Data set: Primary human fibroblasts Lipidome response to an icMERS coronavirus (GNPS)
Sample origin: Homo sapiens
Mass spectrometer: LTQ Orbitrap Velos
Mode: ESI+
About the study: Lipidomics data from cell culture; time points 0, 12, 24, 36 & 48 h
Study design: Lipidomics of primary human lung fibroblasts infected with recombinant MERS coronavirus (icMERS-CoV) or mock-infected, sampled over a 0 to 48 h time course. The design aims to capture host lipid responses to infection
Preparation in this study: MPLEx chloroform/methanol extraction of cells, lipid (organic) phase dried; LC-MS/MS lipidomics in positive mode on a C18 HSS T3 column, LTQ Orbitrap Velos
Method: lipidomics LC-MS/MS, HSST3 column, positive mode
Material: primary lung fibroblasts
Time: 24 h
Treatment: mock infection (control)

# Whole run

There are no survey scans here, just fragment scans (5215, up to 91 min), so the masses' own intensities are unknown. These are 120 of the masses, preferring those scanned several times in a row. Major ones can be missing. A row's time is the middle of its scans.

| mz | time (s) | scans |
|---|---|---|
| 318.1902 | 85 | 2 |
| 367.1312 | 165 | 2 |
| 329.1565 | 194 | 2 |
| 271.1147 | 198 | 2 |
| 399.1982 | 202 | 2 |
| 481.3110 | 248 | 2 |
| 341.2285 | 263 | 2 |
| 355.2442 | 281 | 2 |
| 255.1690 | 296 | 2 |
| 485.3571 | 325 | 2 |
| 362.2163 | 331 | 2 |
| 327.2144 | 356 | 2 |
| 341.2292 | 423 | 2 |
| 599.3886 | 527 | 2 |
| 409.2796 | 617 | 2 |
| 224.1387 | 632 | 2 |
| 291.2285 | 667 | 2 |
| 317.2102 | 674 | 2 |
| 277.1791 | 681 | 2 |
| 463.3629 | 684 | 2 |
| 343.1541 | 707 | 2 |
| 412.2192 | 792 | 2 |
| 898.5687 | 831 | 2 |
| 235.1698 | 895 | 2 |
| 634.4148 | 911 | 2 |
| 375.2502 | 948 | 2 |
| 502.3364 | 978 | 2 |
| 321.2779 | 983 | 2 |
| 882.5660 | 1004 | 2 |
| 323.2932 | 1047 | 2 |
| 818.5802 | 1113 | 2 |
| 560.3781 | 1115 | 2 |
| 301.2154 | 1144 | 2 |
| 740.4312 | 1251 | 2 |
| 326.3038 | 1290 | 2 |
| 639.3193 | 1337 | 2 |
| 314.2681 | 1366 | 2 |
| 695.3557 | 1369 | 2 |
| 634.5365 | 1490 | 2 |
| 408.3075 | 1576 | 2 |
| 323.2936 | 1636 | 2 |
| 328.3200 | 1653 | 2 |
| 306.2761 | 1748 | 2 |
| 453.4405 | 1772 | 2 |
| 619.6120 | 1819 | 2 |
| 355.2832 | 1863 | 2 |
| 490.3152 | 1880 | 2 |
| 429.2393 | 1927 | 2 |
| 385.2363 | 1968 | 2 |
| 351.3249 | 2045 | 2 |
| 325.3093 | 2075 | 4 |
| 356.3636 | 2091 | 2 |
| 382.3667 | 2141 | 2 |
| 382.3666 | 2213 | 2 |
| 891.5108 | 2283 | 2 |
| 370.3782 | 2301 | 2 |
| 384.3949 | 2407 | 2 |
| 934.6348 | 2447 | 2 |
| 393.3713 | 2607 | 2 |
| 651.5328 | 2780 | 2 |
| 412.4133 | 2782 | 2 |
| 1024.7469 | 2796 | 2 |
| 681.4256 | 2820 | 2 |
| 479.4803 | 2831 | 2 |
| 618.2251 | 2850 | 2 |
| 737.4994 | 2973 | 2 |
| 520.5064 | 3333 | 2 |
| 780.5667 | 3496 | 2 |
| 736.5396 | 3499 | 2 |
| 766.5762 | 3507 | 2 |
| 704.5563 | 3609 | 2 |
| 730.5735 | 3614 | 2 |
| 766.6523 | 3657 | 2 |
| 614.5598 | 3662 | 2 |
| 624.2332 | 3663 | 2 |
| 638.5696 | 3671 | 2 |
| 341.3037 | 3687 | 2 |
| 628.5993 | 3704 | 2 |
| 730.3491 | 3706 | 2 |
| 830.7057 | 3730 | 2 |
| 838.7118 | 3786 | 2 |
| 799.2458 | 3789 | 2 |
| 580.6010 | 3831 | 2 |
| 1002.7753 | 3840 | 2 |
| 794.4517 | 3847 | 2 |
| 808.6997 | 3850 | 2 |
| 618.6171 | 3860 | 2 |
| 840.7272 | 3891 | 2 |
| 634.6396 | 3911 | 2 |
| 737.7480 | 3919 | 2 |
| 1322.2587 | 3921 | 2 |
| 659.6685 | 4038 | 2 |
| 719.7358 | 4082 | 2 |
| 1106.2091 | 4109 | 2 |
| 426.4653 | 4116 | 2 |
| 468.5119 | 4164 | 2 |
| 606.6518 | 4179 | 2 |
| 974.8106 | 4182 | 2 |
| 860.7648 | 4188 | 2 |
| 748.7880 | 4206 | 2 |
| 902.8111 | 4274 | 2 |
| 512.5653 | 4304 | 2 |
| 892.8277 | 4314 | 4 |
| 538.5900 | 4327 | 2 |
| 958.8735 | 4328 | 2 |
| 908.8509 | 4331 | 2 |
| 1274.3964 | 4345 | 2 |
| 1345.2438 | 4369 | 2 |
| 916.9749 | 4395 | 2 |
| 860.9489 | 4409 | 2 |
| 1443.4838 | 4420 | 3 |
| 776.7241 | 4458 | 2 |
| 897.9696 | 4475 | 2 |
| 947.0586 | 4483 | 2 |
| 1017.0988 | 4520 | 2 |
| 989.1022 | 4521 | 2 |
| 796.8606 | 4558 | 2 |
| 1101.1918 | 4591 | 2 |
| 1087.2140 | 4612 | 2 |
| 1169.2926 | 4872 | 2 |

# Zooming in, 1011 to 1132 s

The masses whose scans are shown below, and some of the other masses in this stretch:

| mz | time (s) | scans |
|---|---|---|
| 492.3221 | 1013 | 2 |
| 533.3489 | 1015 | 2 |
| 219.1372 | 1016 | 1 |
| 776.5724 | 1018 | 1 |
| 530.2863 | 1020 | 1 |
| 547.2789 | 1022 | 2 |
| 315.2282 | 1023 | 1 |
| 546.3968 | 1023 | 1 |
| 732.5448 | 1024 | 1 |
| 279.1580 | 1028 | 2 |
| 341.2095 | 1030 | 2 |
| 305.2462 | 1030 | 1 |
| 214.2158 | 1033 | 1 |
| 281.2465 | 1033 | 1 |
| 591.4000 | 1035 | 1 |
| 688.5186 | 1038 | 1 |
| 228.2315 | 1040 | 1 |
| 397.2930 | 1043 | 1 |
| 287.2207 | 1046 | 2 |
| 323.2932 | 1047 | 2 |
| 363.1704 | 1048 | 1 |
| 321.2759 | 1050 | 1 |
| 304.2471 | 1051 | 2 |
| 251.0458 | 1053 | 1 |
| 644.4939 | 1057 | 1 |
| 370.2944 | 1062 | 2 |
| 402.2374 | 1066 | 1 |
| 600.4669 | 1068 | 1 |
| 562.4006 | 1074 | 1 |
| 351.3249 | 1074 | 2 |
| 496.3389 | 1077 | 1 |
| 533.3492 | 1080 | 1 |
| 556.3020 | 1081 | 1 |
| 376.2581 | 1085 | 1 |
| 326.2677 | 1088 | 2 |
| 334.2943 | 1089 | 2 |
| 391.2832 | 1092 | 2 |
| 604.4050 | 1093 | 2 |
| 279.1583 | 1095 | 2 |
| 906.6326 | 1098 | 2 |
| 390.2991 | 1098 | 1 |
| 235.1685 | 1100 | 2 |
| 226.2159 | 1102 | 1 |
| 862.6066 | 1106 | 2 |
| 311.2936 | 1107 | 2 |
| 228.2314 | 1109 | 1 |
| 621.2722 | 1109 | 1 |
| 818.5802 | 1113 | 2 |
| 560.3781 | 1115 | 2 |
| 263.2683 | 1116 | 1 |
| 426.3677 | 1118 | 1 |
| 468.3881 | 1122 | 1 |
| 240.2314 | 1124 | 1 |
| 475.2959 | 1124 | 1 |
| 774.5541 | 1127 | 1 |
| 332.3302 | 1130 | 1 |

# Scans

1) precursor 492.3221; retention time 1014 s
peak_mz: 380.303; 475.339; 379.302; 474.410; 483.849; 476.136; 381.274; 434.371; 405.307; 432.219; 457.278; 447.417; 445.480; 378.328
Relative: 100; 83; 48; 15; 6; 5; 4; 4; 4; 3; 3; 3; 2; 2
Ion formula probably C28H47NO4P+. This ion alone may not settle the call.

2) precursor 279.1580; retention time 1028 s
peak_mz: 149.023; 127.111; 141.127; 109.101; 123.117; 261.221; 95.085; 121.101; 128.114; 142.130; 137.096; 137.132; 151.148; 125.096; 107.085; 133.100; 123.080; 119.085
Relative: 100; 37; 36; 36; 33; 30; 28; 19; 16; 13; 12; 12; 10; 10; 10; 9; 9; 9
Ion C16H23O4+, likely [M+H]+ of C16H22O4; structure open. Likely class: Benzene and substituted derivatives.
Annotated peaks: 151.148: C11H19+; 149.023: C8H5O3+; 141.127: C9H17O+; 137.132: C10H17+; 137.096: C9H13O+; 133.100: C10H13+; 127.111: C8H15O+; 125.096: C8H13O+; 123.117: C9H15+; 123.080: C8H11O+; 121.101: C9H13+; 119.085: C9H11+; 109.101: C8H13+; 107.085: C8H11+; 95.085: C7H11+
Structure candidates for C16H22O4 [M+H]+, most likely first: Dibutyl phthalate, CCCCOC(=O)c1ccccc1C(=O)OCCCC (17%); MEHP, CCCCC(CC)COC(=O)c1ccccc1C(=O)O (8%); Diisobutyl phthalate, CC(C)COC(=O)c1ccccc1C(=O)OCC(C)C (7%); Octyl hydrogen phthalate, CCCCCCCCOC(=O)c1ccccc1C(=O)O (6%); other (62%)

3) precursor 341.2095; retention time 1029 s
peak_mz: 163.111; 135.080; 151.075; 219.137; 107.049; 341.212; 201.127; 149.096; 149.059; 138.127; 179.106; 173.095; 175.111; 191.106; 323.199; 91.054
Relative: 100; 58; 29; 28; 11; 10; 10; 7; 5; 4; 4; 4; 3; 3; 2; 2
Ion formula C22H29O3+; adduct and structure open.
Annotated peaks: 341.212: precursor; 219.137: C14H19O2+; 201.127: C14H17O+; 163.111: C11H15O+; 151.075: C9H11O2+; 149.096: C10H13O+; 149.059: C9H9O2+; 135.080: C9H11O+; 107.049: C7H7O+

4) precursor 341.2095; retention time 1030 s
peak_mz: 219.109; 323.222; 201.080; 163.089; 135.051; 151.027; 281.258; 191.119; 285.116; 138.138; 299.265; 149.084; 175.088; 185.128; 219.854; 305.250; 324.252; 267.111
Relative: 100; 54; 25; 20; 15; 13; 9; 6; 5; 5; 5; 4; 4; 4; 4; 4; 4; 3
Ion formula C22H29O3+; adduct and structure open. This scan alone may not settle the call. Some main peaks are unassigned, so the spectrum may be mixed.

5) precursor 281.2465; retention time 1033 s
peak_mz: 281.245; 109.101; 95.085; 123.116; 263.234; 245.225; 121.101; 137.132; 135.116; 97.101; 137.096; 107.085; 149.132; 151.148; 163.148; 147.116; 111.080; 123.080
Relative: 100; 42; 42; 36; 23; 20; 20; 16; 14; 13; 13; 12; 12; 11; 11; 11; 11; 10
Ion formula C18H33O2+; adduct and structure open.
Annotated peaks: 281.245: precursor; 245.225: C18H29+ loss of 2 H2O; 163.148: C12H19+; 151.148: C11H19+; 149.132: C11H17+; 147.116: C11H15+; 137.132: C10H17+; 137.096: C9H13O+; 135.116: C10H15+; 123.116: C9H15+; 123.080: C8H11O+; 121.101: C9H13+; 111.080: C7H11O+; 109.101: C8H13+; 107.085: C8H11+; 97.101: C7H13+; 95.085: C7H11+

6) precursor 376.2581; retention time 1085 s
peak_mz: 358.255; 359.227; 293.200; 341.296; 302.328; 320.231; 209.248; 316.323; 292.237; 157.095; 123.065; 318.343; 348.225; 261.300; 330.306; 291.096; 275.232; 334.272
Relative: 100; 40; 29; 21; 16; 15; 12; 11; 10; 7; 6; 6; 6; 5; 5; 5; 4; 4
Ion formula probably C21H34N3O3+.

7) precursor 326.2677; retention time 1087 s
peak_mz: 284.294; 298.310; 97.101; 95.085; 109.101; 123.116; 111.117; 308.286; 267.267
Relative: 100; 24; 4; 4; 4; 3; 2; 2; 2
Ion formula probably C19H36NO3+. This scan alone may not settle the call. Some main peaks are unassigned, so the spectrum may be mixed.

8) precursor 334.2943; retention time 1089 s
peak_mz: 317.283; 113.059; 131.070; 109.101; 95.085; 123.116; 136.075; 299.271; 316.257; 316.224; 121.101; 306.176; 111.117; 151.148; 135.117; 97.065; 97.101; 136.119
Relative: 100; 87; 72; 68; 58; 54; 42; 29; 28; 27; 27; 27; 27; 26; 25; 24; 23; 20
Ion formula probably C18H40NO4+. This scan alone may not settle the call.
Annotated peaks: 151.148: C11H19+; 135.117: C10H15+; 131.070: C6H11O3+; 123.116: C9H15+; 121.101: C9H13+; 113.059: C6H9O2+; 111.117: C8H15+; 109.101: C8H13+; 97.101: C7H13+; 97.065: C6H9O+; 95.085: C7H11+

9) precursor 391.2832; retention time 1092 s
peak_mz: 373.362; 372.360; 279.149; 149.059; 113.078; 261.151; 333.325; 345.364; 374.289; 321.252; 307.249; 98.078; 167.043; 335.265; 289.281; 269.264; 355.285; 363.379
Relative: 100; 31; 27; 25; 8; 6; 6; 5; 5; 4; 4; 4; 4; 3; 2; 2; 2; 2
Ion formula probably C24H39O4+. Some main peaks are unassigned, so the spectrum may be mixed.

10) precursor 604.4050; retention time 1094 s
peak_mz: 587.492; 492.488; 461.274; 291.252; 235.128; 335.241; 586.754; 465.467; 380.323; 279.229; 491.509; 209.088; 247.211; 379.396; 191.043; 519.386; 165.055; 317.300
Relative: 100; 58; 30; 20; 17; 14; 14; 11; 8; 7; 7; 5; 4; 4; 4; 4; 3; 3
Ion formula probably C31H58NO10+. This scan alone may not settle the call. Some main peaks are unassigned, so the spectrum may be mixed.

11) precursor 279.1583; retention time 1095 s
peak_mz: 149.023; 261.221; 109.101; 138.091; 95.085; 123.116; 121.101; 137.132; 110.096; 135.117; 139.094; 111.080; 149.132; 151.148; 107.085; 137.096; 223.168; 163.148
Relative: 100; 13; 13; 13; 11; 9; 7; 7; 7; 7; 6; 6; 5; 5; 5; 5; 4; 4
Ion C16H23O4+, likely [M+H]+ of C16H22O4; structure open. Likely class: Benzene and substituted derivatives.
Annotated peaks: 223.168: C14H23O2+ loss of C2O2; 163.148: C12H19+; 151.148: C11H19+; 149.132: C11H17+; 149.023: C8H5O3+; 137.132: C10H17+; 137.096: C9H13O+; 135.117: C10H15+; 123.116: C9H15+; 121.101: C9H13+; 111.080: C7H11O+; 109.101: C8H13+; 107.085: C8H11+; 95.085: C7H11+
Structure candidates for C16H22O4 [M+H]+, most likely first: Dibutyl phthalate, CCCCOC(=O)c1ccccc1C(=O)OCCCC (27%); MEHP, CCCCC(CC)COC(=O)c1ccccc1C(=O)O (7%); Diisobutyl phthalate, CC(C)COC(=O)c1ccccc1C(=O)OCC(C)C (6%); Octyl hydrogen phthalate, CCCCCCCCOC(=O)c1ccccc1C(=O)O (5%); other (55%)

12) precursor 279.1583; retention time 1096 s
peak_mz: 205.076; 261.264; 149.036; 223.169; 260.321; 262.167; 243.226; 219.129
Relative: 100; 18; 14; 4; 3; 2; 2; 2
Ion formula C16H23O4+; adduct and structure open. This scan alone may not settle the call. Some main peaks are unassigned, so the spectrum may be mixed.

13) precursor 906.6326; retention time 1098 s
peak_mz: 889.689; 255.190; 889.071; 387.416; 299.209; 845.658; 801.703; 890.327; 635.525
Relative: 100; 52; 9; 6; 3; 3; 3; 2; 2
Ion formula probably C44H92NO17+. This scan alone may not settle the call. Some main peaks are unassigned, so the spectrum may be mixed.

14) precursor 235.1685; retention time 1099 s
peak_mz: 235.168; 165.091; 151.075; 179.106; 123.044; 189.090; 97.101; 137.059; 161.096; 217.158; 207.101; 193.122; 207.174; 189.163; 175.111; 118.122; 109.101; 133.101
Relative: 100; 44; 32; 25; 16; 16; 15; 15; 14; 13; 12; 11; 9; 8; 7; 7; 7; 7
Ion C15H23O2+, likely [M+H]+ of C15H22O2; structure open.
Annotated peaks: 235.168: precursor; 217.158: C15H21O+ loss of H2O; 207.174: C14H23O+ loss of CO; 193.122: C12H17O2+ loss of C3H6; 189.163: C14H21+ loss of CH2O2; 179.106: C11H15O2+ loss of C4H8; 175.111: C12H15O+ loss of C3H8O; 165.091: C10H13O2+ loss of C5H10; 161.096: C11H13O+ loss of C4H10O; 151.075: C9H11O2+ loss of C6H12; 137.059: C8H9O2+ loss of C7H14; 133.101: C10H13+; 123.044: C7H7O2+; 109.101: C8H13+; 97.101: C7H13+

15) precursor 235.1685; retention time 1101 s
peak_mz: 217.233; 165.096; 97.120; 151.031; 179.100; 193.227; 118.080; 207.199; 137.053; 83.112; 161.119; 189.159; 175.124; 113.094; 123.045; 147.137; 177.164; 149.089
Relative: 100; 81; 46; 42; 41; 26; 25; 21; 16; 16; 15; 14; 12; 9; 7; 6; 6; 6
Ion formula C15H23O2+; adduct and structure open. This scan alone may not settle the call. Some main peaks are unassigned, so the spectrum may be mixed.

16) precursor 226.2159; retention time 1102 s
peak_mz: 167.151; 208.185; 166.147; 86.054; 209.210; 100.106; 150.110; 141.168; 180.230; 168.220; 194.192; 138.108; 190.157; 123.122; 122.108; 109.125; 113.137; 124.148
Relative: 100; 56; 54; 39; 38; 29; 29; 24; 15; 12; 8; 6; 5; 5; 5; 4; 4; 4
Ion formula probably C14H28NO+. This scan alone may not settle the call. Some main peaks are unassigned, so the spectrum may be mixed.

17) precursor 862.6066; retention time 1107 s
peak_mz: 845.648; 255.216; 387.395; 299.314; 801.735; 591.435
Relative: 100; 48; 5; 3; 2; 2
Ion formula probably C42H88NO16+. This scan alone may not settle the call. Some main peaks are unassigned, so the spectrum may be mixed.

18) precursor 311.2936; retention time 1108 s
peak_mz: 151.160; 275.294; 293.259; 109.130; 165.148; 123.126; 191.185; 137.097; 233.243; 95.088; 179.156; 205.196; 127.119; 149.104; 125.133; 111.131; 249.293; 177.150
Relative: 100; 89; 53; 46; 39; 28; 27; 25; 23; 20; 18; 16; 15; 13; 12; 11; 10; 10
Ion formula probably C20H39O2+. Some main peaks are unassigned, so the spectrum may be mixed.

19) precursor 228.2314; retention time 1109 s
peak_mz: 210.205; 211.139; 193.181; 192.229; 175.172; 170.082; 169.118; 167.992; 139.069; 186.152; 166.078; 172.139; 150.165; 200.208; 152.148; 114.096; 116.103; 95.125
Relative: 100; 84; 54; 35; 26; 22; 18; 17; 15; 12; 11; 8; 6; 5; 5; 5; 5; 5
Ion formula probably C14H30NO+. Some main peaks are unassigned, so the spectrum may be mixed.

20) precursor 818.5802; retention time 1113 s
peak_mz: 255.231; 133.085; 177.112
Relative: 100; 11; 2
Tentatively CCCCCCCCCCCCCC(=O)OCCOCCOCCOCCOCCOCCOCCOCCOCCOCCOCCOCCOCCO or a related isomer (C40H80O15, [M+NH4]+). Likely class: Fatty Acyls.
Annotated peaks: 255.231: C16H31O2+; 133.085: C6H13O3+
Structure candidates for C40H80O15 [M+NH4]+, most likely first: CCCCCCCCCCCCCC(=O)OCCOCCOCCOCCOCCOCCOCCOCCOCCOCCOCCOCCOCCO (48%); other (52%)

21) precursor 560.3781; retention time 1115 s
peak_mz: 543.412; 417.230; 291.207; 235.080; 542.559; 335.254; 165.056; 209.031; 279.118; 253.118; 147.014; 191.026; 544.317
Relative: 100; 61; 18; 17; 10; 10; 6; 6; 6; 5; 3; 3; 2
Ion formula probably C29H54NO9+. This scan alone may not settle the call. Some main peaks are unassigned, so the spectrum may be mixed.

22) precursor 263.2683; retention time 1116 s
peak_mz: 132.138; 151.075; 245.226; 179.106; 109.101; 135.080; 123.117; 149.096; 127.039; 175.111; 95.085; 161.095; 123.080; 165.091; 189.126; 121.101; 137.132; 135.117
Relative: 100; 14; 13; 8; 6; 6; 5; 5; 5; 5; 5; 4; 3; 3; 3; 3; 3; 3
Ion formula probably C14H35N2O2+. The call may need more than this one scan.
Annotated peaks: 132.138: C7H18NO+; 123.117: C9H15+; 109.101: C8H13+; 95.085: C7H11+

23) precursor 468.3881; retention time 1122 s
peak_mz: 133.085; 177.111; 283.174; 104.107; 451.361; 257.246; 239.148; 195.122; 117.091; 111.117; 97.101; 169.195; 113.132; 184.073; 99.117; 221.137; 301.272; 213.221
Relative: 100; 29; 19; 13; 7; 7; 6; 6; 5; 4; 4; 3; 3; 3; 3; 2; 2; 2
Tentatively Hexaethylene glycol monododecyl ether, CCCCCCCCCCCCOCCOCCOCCOCCOCCOCCO or a related isomer (C24H50O7, [M+NH4]+). Likely class: Organooxygen compounds.
Annotated peaks: 451.361: C24H51O7+ loss of NH3; 283.174: C12H27O7+; 257.246: C16H33O2+; 239.148: C10H23O6+; 195.122: C8H19O5+; 117.091: C6H13O2+; 111.117: C8H15+
Structure candidates for C24H50O7 [M+NH4]+, most likely first: Hexaethylene glycol monododecyl ether, CCCCCCCCCCCCOCCOCCOCCOCCOCCOCCO (43%); other (57%)

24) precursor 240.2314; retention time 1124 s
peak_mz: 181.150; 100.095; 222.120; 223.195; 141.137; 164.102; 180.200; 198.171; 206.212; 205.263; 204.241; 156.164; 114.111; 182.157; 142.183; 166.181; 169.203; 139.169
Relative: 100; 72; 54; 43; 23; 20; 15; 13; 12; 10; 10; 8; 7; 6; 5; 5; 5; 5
Ion formula probably C15H30NO+. Some main peaks are unassigned, so the spectrum may be mixed.

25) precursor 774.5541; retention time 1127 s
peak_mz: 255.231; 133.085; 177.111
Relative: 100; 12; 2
Tentatively CCCCCCCCCCCCCC(=O)OCCOCCOCCOCCOCCOCCOCCOCCOCCOCCOCCOCCO or a related isomer (C38H76O14, [M+NH4]+).
Annotated peaks: 255.231: C16H31O2+; 133.085: C6H13O3+
Structure candidates for C38H76O14 [M+NH4]+, most likely first: CCCCCCCCCCCCCC(=O)OCCOCCOCCOCCOCCOCCOCCOCCOCCOCCOCCOCCO (32%); other (68%)

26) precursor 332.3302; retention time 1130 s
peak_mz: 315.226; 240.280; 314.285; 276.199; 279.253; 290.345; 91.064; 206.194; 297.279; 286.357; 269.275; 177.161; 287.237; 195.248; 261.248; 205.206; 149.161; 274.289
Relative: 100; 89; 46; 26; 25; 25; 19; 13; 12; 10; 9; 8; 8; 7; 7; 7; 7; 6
Ion formula probably C23H42N+.

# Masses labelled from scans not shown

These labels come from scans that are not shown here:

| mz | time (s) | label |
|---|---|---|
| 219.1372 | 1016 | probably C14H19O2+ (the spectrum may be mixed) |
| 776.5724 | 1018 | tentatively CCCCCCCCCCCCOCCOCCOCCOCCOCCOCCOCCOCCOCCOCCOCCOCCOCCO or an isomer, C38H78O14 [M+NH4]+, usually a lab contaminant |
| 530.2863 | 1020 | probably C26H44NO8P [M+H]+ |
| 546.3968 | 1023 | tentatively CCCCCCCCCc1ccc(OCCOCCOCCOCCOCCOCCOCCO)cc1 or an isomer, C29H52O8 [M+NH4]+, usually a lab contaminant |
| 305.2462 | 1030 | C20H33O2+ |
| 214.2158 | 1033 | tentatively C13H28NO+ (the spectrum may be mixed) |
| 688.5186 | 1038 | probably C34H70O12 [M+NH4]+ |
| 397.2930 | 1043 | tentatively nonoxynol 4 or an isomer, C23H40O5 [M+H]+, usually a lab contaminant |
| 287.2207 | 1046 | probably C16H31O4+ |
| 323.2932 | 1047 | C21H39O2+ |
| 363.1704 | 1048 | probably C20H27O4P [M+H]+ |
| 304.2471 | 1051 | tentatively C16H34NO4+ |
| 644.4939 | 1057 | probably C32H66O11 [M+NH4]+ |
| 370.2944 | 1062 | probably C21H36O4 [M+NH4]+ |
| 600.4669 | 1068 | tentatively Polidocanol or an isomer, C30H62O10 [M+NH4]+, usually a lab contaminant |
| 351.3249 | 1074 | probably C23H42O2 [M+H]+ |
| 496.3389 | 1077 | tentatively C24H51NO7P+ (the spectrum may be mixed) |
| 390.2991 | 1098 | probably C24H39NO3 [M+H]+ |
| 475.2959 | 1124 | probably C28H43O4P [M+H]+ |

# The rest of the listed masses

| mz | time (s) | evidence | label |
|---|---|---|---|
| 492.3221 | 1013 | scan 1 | tentatively C28H47NO4P+ |
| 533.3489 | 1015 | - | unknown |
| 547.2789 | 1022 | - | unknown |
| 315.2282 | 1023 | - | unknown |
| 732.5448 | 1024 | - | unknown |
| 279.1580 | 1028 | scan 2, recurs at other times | probably C16H22O4 [M+H]+ (perhaps background, or a peak's tail) |
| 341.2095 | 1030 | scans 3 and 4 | C22H29O3+ |
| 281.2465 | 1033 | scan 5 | C18H33O2+ |
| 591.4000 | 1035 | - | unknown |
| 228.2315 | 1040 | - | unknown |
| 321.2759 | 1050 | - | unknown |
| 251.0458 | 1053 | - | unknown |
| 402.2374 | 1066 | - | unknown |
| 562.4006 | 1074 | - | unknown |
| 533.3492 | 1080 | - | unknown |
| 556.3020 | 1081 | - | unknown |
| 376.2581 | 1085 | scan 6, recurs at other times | tentatively C21H34N3O3+ (perhaps background, or a peak's tail) |
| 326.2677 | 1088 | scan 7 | tentatively C19H36NO3+ (the spectrum may be mixed) |
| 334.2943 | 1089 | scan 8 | tentatively C18H40NO4+ |
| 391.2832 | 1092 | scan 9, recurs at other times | tentatively C24H39O4+ (the spectrum may be mixed) (perhaps background, or a peak's tail) |
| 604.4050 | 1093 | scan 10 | tentatively C31H58NO10+ (the spectrum may be mixed) |
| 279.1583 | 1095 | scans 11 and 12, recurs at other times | probably C16H22O4 [M+H]+ (perhaps background, or a peak's tail) |
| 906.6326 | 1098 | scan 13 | tentatively C44H92NO17+ (the spectrum may be mixed) |
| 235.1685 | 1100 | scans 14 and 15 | probably C15H22O2 [M+H]+ |
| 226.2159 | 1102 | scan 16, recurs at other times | tentatively C14H28NO+ (the spectrum may be mixed) (perhaps background, or a peak's tail) |
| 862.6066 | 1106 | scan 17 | tentatively C42H88NO16+ (the spectrum may be mixed) |
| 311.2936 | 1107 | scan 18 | tentatively C20H39O2+ (the spectrum may be mixed) |
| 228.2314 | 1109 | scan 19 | tentatively C14H30NO+ (the spectrum may be mixed) |
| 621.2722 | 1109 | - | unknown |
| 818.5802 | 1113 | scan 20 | tentatively CCCCCCCCCCCCCC(=O)OCCOCCOCCOCCOCCOCCOCCOCCOCCOCCOCCOCCOCCO or an isomer, C40H80O15 [M+NH4]+, usually a lab contaminant |
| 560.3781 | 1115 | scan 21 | tentatively C29H54NO9+ (the spectrum may be mixed) |
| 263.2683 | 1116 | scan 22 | tentatively C14H35N2O2+ |
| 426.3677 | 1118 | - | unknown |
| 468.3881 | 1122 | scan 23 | tentatively Hexaethylene glycol monododecyl ether or an isomer, C24H50O7 [M+NH4]+, usually a lab contaminant |
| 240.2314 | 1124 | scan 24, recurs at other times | tentatively C15H30NO+ (the spectrum may be mixed) (perhaps background, or a peak's tail) |
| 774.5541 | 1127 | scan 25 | tentatively CCCCCCCCCCCCCC(=O)OCCOCCOCCOCCOCCOCCOCCOCCOCCOCCOCCOCCO or an isomer, C38H76O14 [M+NH4]+, usually a lab contaminant |
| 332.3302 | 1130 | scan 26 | tentatively C23H42N+ |